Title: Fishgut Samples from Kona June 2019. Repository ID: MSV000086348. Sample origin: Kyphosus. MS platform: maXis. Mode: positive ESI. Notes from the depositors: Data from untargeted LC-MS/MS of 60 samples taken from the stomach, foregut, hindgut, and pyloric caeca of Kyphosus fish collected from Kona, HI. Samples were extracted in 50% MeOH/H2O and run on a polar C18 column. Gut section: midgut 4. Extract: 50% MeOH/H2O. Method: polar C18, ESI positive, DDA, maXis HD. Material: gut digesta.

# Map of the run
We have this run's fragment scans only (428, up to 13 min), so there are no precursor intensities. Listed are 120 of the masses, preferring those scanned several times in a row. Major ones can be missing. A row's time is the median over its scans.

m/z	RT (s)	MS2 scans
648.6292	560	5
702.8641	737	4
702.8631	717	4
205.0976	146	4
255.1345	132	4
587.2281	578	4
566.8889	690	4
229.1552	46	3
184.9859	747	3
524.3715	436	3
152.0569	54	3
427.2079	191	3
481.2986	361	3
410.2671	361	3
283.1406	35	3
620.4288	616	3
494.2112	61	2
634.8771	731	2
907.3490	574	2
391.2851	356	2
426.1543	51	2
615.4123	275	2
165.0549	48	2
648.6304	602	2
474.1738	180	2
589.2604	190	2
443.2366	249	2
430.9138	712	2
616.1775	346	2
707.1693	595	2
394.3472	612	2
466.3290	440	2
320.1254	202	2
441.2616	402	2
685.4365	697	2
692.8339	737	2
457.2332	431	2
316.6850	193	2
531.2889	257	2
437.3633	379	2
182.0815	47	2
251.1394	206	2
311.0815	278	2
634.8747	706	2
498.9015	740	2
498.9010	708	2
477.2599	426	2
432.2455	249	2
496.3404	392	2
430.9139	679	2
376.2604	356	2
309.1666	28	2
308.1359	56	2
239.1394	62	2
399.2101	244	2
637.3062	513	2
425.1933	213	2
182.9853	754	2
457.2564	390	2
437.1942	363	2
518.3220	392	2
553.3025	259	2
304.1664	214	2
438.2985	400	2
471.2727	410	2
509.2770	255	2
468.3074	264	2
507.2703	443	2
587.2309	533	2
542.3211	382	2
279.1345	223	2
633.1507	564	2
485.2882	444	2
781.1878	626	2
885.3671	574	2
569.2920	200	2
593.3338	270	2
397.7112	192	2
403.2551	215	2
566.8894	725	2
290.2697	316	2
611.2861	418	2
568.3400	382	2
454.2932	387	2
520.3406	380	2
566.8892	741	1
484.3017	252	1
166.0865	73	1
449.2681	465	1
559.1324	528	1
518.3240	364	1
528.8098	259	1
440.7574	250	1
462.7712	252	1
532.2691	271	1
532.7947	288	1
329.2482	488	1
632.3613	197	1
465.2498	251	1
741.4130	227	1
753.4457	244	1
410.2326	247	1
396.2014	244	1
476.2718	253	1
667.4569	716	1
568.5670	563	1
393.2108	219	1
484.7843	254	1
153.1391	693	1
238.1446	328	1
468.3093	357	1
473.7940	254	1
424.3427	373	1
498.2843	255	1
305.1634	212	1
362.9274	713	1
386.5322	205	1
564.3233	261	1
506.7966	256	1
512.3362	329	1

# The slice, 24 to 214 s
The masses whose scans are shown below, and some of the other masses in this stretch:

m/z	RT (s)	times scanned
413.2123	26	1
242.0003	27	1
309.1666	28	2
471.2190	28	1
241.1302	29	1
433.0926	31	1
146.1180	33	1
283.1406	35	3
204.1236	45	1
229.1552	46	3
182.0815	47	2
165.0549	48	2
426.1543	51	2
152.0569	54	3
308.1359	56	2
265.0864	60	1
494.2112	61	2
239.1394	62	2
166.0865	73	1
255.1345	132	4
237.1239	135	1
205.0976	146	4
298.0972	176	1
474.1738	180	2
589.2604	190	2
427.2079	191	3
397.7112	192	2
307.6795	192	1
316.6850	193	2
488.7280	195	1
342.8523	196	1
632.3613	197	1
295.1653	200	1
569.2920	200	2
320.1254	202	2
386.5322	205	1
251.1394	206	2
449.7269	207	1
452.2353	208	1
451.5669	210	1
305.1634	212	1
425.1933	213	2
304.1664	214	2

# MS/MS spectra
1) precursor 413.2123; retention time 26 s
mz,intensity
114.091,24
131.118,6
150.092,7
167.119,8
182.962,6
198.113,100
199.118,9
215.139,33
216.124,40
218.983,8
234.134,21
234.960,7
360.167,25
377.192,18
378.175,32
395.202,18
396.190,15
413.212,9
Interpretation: C16H33N2O10+; most likely C16H32N2O10 as [M+H]+. No structure assigned. Confidence 0.91.
Peak assignments:
413.212 C16H33N2O10+ (precursor)
395.202 C16H31N2O9+
378.175 C16H28NO9+
377.192 C16H29N2O8+
360.167 C16H26NO8+
234.134 C10H20NO5+
216.124 C10H18NO4+
215.139 C10H19N2O3+
198.113 C10H16NO3+
167.119 C9H15N2O+
150.092 C9H12NO+
131.118 C6H15N2O+
114.091 C6H12NO+

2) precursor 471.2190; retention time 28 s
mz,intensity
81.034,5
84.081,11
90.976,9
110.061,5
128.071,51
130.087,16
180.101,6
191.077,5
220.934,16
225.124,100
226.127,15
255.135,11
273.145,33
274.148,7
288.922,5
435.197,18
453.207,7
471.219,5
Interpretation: Ion formula C18H35N2O12+; adduct and structure open. Confidence 0.98.
Peak assignments:
471.219 C18H35N2O12+ (precursor)
453.207 C18H33N2O11+
435.197 C18H31N2O10+
273.145 C12H21N2O5+
255.135 C12H19N2O4+
225.124 C11H17N2O3+
130.087 C6H12NO2+
128.071 C6H10NO2+
84.081 C5H10N+
81.034 C5H5O+

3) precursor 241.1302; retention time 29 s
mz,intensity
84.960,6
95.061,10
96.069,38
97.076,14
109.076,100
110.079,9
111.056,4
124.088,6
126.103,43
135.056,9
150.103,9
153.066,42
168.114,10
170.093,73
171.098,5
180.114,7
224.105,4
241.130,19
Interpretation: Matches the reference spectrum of Anserine. Formula C10H16N4O3, ion [M+H]+, structure Cn1cncc1CC(N=C(O)CCN)C(=O)O.
Peak assignments:
241.130 C10H17N4O3+ (precursor)
170.093 C7H12N3O2+
168.114 C8H14N3O+
153.066 C7H9N2O2+ (piece *C(Cc1cncn1C)C(=O)O)
150.103 C8H12N3+
135.056 C7H7N2O+
126.103 C6H12N3+
124.088 C6H10N3+
111.056 C5H7N2O+
109.076 C6H9N2+
97.076 C5H9N2+ (piece *Cc1cncn1C)
95.061 C5H7N2+ (piece *Cc1cncn1C)

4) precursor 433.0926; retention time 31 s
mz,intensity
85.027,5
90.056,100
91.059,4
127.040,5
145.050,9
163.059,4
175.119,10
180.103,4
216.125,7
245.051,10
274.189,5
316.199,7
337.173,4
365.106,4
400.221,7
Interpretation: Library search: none. No formula scored well. Low-mass fragments fit 127.040 C6H7O3+, 90.056 C3H8NO2+.

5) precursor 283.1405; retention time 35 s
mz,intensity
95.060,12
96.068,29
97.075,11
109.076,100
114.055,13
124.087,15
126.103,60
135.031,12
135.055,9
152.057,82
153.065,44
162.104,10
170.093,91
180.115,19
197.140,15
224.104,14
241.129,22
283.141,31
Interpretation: C12H19N4O4+; most likely C12H18N4O4 as [M+H]+. No structure assigned. Confidence 0.97. Likely class: Peptidomimetics.
Ranked candidates for C12H18N4O4 [M+H]+:
0.23 CC(=O)NCCC(=O)NC(Cc1cncn1C)C(=O)O (in silico)
0.77 none of these
Peak assignments:
283.141 C12H19N4O4+ (precursor)
241.129 C10H17N4O3+
224.104 C10H14N3O3+
197.140 C9H17N4O+
170.093 C7H12N3O2+
153.065 C7H9N2O2+
135.055 C7H7N2O+
135.031 C5H3N4O+
126.103 C6H12N3+
124.087 C6H10N3+
114.055 C5H8NO2+
109.076 C6H9N2+
97.075 C5H9N2+
95.060 C5H7N2+

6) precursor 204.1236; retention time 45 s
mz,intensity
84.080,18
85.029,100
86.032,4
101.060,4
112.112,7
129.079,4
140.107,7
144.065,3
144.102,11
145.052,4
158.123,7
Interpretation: Ion formula C9H18NO4+; adduct and structure open. Confidence 1.00.
Peak assignments:
144.102 C7H14NO2+
140.107 C8H14NO+
112.112 C7H14N+
85.029 C4H5O2+
84.080 C5H10N+

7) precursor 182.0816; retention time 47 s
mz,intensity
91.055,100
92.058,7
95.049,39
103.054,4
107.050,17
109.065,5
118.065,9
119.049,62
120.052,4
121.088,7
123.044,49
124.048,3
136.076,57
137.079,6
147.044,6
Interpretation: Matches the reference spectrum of Tyrosine. Formula C9H11NO3, ion [M+H]+, structure NC(Cc1ccc(O)cc1)C(=O)O.
Peak assignments:
147.044 C9H7O2+
136.076 C8H10NO+ tyrosine immonium
123.044 C7H7O2+
119.049 C8H7O+
118.065 C8H8N+
109.065 C7H9O+ (piece *Cc1ccc(O)cc1)
107.050 C7H7O+ hydroxybenzyl
103.054 C8H7+
95.049 C6H7O+ (piece *c1ccc(O)cc1)
91.055 C7H7+ benzyl/tropylium

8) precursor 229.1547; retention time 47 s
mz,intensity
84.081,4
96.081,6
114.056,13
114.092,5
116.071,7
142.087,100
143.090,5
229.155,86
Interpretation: Ion formula C11H21N2O3+; adduct and structure open. Possibly formed in the source. Confidence 0.99.
Peak assignments:
229.155 C11H21N2O3+ (precursor)
142.087 C7H12NO2+
116.071 C5H10NO2+
114.092 C6H12NO+
114.056 C5H8NO2+
96.081 C6H10N+

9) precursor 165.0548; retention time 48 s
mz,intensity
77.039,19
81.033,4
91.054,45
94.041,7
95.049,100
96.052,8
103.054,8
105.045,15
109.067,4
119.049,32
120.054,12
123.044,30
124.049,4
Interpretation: Comes out with scan 7, and the two masses fit one molecule, C9H11NO3, as [M+H]+ there and [M+H-NH3]+ here. So this ion is probably C9H9O3+.
Peak assignments:
123.044 C7H7O2+
119.049 C8H7O+
103.054 C8H7+
95.049 C6H7O+
91.054 C7H7+
77.039 C6H5+

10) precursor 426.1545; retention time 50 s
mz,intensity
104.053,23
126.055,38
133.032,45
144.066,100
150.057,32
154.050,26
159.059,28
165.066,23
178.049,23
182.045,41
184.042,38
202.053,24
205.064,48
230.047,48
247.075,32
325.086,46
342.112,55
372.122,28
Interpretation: C15H28N3O9S+; most likely C15H27N3O9S as [M+H]+. No structure assigned. Confidence 0.93.
Peak assignments:
372.122 C15H22N3O6S+
342.112 C14H20N3O5S+
325.086 C14H17N2O5S+
247.075 C9H15N2O4S+
184.042 C8H10NO2S+
182.045 C8H8NO4+
178.049 C9H8NO3+
165.066 C8H9N2O2+
159.059 C6H11N2OS+
154.050 C7H8NO3+
144.066 C6H10NO3+
133.032 C5H9O2S+
126.055 C6H8NO2+
104.053 C4H10NS+

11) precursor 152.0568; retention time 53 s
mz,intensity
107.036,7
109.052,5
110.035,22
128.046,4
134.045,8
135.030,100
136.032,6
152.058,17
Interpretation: C5H5N5O, seen as [M+H]+. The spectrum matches guanine, Nc1nc(=O)c2[nH]cnc2[nH]1 (MSI level 2). Alternative with the same formula: Isoguanine (Nc1nc(=O)[nH]c2nc[nH]c12).
Peak assignments:
152.058 C5H6N5O+ (precursor)
135.030 C5H3N4O+
110.035 C4H4N3O+
109.052 C4H5N4+

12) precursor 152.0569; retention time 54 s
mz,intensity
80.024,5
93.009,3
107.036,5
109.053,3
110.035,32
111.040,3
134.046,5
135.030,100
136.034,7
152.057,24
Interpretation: C5H5N5O, seen as [M+H]+. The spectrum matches guanine, Nc1nc(=O)c2[nH]cnc2[nH]1 (MSI level 2). Could also be Isoguanine (Nc1nc(=O)[nH]c2nc[nH]c12).
Peak assignments:
152.057 C5H6N5O+ (precursor)
135.030 C5H3N4O+
134.046 C5H4N5+
110.035 C4H4N3O+

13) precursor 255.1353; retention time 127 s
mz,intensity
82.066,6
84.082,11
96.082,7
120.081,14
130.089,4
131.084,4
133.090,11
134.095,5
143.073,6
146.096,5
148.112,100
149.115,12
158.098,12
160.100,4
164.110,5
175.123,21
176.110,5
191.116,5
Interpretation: Ion formula C12H19N2O4+; adduct and structure open. Another ion of the same compound would help confirm this. Confidence 0.93.
Peak assignments:
175.123 C11H15N2+
148.112 C10H14N+
146.096 C10H12N+
120.081 C8H10N+
96.082 C6H10N+
84.082 C5H10N+

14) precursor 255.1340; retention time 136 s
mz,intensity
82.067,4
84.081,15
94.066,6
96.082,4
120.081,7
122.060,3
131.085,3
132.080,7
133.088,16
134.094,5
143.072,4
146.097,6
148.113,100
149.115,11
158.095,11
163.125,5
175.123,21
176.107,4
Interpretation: C12H19N2O4+; most likely C12H18N2O4 as [M+H]+. No structure assigned. Confidence 0.91.
Peak assignments:
175.123 C11H15N2+
148.113 C10H14N+
146.097 C10H12N+
133.088 C9H11N+•
120.081 C8H10N+
96.082 C6H10N+
94.066 C6H8N+
84.081 C5H10N+

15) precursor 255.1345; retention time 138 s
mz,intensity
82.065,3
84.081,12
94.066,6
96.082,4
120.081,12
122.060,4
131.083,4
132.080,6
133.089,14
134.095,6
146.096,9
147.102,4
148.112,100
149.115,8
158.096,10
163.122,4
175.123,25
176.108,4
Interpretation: C12H19N2O4+; most likely C12H18N2O4 as [M+H]+. No structure assigned. Confidence 0.91.
Peak assignments:
176.108 C11H14NO+
175.123 C11H15N2+
158.096 C11H12N+
148.112 C10H14N+
133.089 C9H11N+•
132.080 C9H10N+
120.081 C8H10N+
96.082 C6H10N+
94.066 C6H8N+
84.081 C5H10N+

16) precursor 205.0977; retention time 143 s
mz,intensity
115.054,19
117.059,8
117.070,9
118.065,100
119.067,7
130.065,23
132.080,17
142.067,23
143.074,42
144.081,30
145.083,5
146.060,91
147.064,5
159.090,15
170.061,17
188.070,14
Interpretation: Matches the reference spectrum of Tryptophan. Formula C11H12N2O2, ion [M+H]+, structure c1ccc2[nH]cc(CC(N)C(=O)O)c2c1.
Peak assignments:
188.070 C11H10NO2+
170.061 C11H8NO+
146.060 C9H8NO+
144.081 C10H10N+
143.074 C10H9N+•
132.080 C9H10N+ (piece *Cc1c[nH]c2ccccc12)
130.065 C9H8N+ indolylmethyl (quinolinium)
118.065 C8H8N+ (piece *c1c[nH]c2ccccc12)
117.070 C9H9+
115.054 C9H7+

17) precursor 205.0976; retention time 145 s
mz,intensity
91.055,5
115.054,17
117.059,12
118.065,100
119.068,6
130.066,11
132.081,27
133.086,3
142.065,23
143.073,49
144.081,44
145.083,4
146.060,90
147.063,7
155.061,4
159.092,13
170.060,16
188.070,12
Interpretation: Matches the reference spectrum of Tryptophan. Formula C11H12N2O2, ion [M+H]+, structure NC(Cc1c[nH]c2ccccc12)C(=O)O.
Peak assignments:
188.070 C11H10NO2+
170.060 C11H8NO+
159.092 C10H11N2+ tryptophan immonium
146.060 C9H8NO+
144.081 C10H10N+
143.073 C10H9N+•
142.065 C10H8N+
132.081 C9H10N+ (piece *Cc1c[nH]c2ccccc12)
130.066 C9H8N+ indolylmethyl (quinolinium)
118.065 C8H8N+ (piece *c1c[nH]c2ccccc12)
115.054 C9H7+
91.055 C7H7+

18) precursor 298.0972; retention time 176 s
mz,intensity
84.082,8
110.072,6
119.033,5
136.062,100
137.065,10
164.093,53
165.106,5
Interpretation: [M+H]+ of C11H15N5O3S; best candidate, uncertain: 5'-methylthioadenosine, CSCC1OC(n2cnc3c(N)ncnc32)C(O)C1O. Confidence 0.70.
Ranked candidates for C11H15N5O3S [M+H]+:
0.70 5'-methylthioadenosine, CSCC1OC(n2cnc3c(N)ncnc32)C(O)C1O
0.30 none of these
Peak assignments:
164.093 C7H10N5+
136.062 C5H6N5+
110.072 C5H8N3+
84.082 C5H10N+

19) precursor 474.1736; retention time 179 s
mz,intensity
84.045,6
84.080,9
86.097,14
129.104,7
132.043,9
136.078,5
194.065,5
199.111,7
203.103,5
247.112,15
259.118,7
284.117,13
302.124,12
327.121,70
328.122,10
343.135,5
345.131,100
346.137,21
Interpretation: [M+H]+ of C20H23N7O7, probably Folinic acid, Nc1nc(=O)c2c([nH]1)NCC(CNc1ccc(C(=O)NC(CCC(=O)O)C(=O)O)cc1)N2C=O. Confidence 0.72.
Ranked candidates for C20H23N7O7 [M+H]+:
0.72 Folinic acid, Nc1nc(=O)c2c([nH]1)NCC(CNc1ccc(C(=O)NC(CCC(=O)O)C(=O)O)cc1)N2C=O
0.05 CN1C(=O)c2nc(N)nc(=O)n2CC1CNc1ccc(C(=O)NC(CCC(=O)O)C(=O)O)cc1
0.03 10-Formyltetrahydrofolate, Nc1nc2c(c(=O)[nH]1)NC(CN(C=O)c1ccc(C(=O)NC(CCC(=O)O)C(=O)O)cc1)CN2
0.20 none of these
Peak assignments:
345.131 C15H17N6O4+
343.135 C12H19N6O6+
327.121 C15H15N6O3+ (piece *C(=O)c1ccc(NCC2CNc3[nH]c(N)nc(=O)c3N2C=O)cc1)
302.124 C13H20NO7+
284.117 C16H16N2O3+•
203.103 C8H15N2O4+
199.111 C14H15O+
194.065 C6H12NO6+
86.097 C5H12N+
84.080 C5H10N+
84.045 C4H6NO+

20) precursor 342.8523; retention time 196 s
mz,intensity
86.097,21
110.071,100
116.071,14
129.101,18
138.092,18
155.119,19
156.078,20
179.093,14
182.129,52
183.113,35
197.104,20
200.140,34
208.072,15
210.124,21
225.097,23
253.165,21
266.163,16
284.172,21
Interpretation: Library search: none. No formula scored well. Low-mass fragments fit 138.092 C8H12NO+, 116.071 C5H10NO2+, 110.071 C5H8N3+, 86.097 C5H12N+. Possible markers: 110.071 (histidine immonium), 86.097 (leucine or isoleucine immonium).

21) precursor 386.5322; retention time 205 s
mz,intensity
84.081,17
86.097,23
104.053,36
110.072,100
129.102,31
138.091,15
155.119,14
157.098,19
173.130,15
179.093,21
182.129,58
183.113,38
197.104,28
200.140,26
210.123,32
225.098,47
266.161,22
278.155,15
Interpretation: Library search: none. No formula scored well. Low-mass fragments fit 155.119 C8H15N2O+, 129.102 C6H13N2O+, 86.097 C5H12N+, 84.081 C5H10N+. Possible markers: 86.097 (leucine or isoleucine immonium), 84.081 (lysine or pipecolate immonium).

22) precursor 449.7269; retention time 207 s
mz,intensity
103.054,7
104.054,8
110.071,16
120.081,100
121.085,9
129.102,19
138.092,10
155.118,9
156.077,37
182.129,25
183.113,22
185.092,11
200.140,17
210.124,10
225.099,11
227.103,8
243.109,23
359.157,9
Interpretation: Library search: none. No formula scored well. Low-mass fragments fit 156.077 C6H10N3O2+, 155.118 C8H15N2O+, 138.092 C8H12NO+, 120.081 C8H10N+, 110.071 C5H8N3+, 103.054 C8H7+. Possible markers: 120.081 (phenylalanine immonium), 110.071 (histidine immonium).

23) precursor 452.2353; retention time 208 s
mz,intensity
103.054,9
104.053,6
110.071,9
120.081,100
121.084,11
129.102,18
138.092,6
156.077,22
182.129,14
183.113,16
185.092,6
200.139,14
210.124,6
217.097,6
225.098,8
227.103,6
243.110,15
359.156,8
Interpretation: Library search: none. Tentative formulas, best first: C17H34N5O9+, score 0.18. Low-mass fragments fit 156.077 C6H10N3O2+, 138.092 C8H12NO+, 120.081 C8H10N+, 110.071 C5H8N3+, 103.054 C8H7+. Possible markers: 120.081 (phenylalanine immonium).

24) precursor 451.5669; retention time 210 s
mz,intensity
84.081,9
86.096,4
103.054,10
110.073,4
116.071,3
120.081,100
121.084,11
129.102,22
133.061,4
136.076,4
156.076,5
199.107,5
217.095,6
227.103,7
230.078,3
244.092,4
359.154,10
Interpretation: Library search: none. No formula scored well. Low-mass fragments fit 120.081 C8H10N+, 103.054 C8H7+, 84.081 C5H10N+. Possible markers: 120.081 (phenylalanine immonium).

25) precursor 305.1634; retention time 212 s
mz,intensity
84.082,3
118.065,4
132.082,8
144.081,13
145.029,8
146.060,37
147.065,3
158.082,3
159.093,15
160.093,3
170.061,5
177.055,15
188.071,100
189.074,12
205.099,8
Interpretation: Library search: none. No formula scored well. Low-mass fragments fit 144.081 C10H10N+, 132.082 C9H10N+.

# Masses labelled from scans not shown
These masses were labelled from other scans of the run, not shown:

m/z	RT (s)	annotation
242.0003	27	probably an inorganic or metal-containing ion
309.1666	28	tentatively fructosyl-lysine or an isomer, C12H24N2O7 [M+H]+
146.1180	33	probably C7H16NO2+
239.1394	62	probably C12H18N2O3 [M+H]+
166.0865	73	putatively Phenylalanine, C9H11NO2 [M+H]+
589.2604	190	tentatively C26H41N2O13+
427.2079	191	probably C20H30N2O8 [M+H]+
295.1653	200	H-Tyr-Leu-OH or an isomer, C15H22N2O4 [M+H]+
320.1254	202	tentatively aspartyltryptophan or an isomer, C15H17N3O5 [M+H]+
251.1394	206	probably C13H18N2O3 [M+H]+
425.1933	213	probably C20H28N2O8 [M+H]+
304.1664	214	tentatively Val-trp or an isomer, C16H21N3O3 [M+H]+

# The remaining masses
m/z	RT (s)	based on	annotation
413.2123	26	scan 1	probably C16H32N2O10 [M+H]+
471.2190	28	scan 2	C18H35N2O12+
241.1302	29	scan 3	putatively Anserine, C10H16N4O3 [M+H]+
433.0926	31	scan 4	not assigned
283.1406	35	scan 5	probably C12H18N4O4 [M+H]+
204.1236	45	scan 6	C9H18NO4+
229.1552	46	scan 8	C11H21N2O3+
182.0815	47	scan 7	putatively Tyrosine, C9H11NO3 [M+H]+
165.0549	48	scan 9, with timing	probably [M+H-NH3]+ of the molecule that gives 182.0815 (putatively Tyrosine)
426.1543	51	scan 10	probably C15H27N3O9S [M+H]+
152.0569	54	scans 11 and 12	putatively guanine or an isomer, C5H5N5O [M+H]+
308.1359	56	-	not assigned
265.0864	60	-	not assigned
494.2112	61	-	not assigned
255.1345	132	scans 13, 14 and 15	probably C12H18N2O4 [M+H]+
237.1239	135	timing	probably [M+H-H2O]+ of the molecule that gives 255.1345 (C12H18N2O4)
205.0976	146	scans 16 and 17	putatively Tryptophan, C11H12N2O2 [M+H]+
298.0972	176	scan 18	tentatively 5'-methylthioadenosine, C11H15N5O3S [M+H]+
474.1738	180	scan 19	likely Folinic acid, C20H23N7O7 [M+H]+
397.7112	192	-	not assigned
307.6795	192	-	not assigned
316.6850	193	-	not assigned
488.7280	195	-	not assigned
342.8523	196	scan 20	not assigned
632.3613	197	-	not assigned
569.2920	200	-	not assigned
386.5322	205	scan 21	not assigned
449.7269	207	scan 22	not assigned
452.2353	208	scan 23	not assigned
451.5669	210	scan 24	not assigned
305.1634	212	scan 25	not assigned

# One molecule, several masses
- At 47 s, 2 masses probably come from one molecule, putatively Tyrosine (C9H11NO3): 182.0815 [M+H]+ and 165.0549 [M+H-NH3]+.
- At 132 s, 2 masses probably come from one molecule, C12H18N2O4: 255.1345 [M+H]+ and 237.1239 [M+H-H2O]+.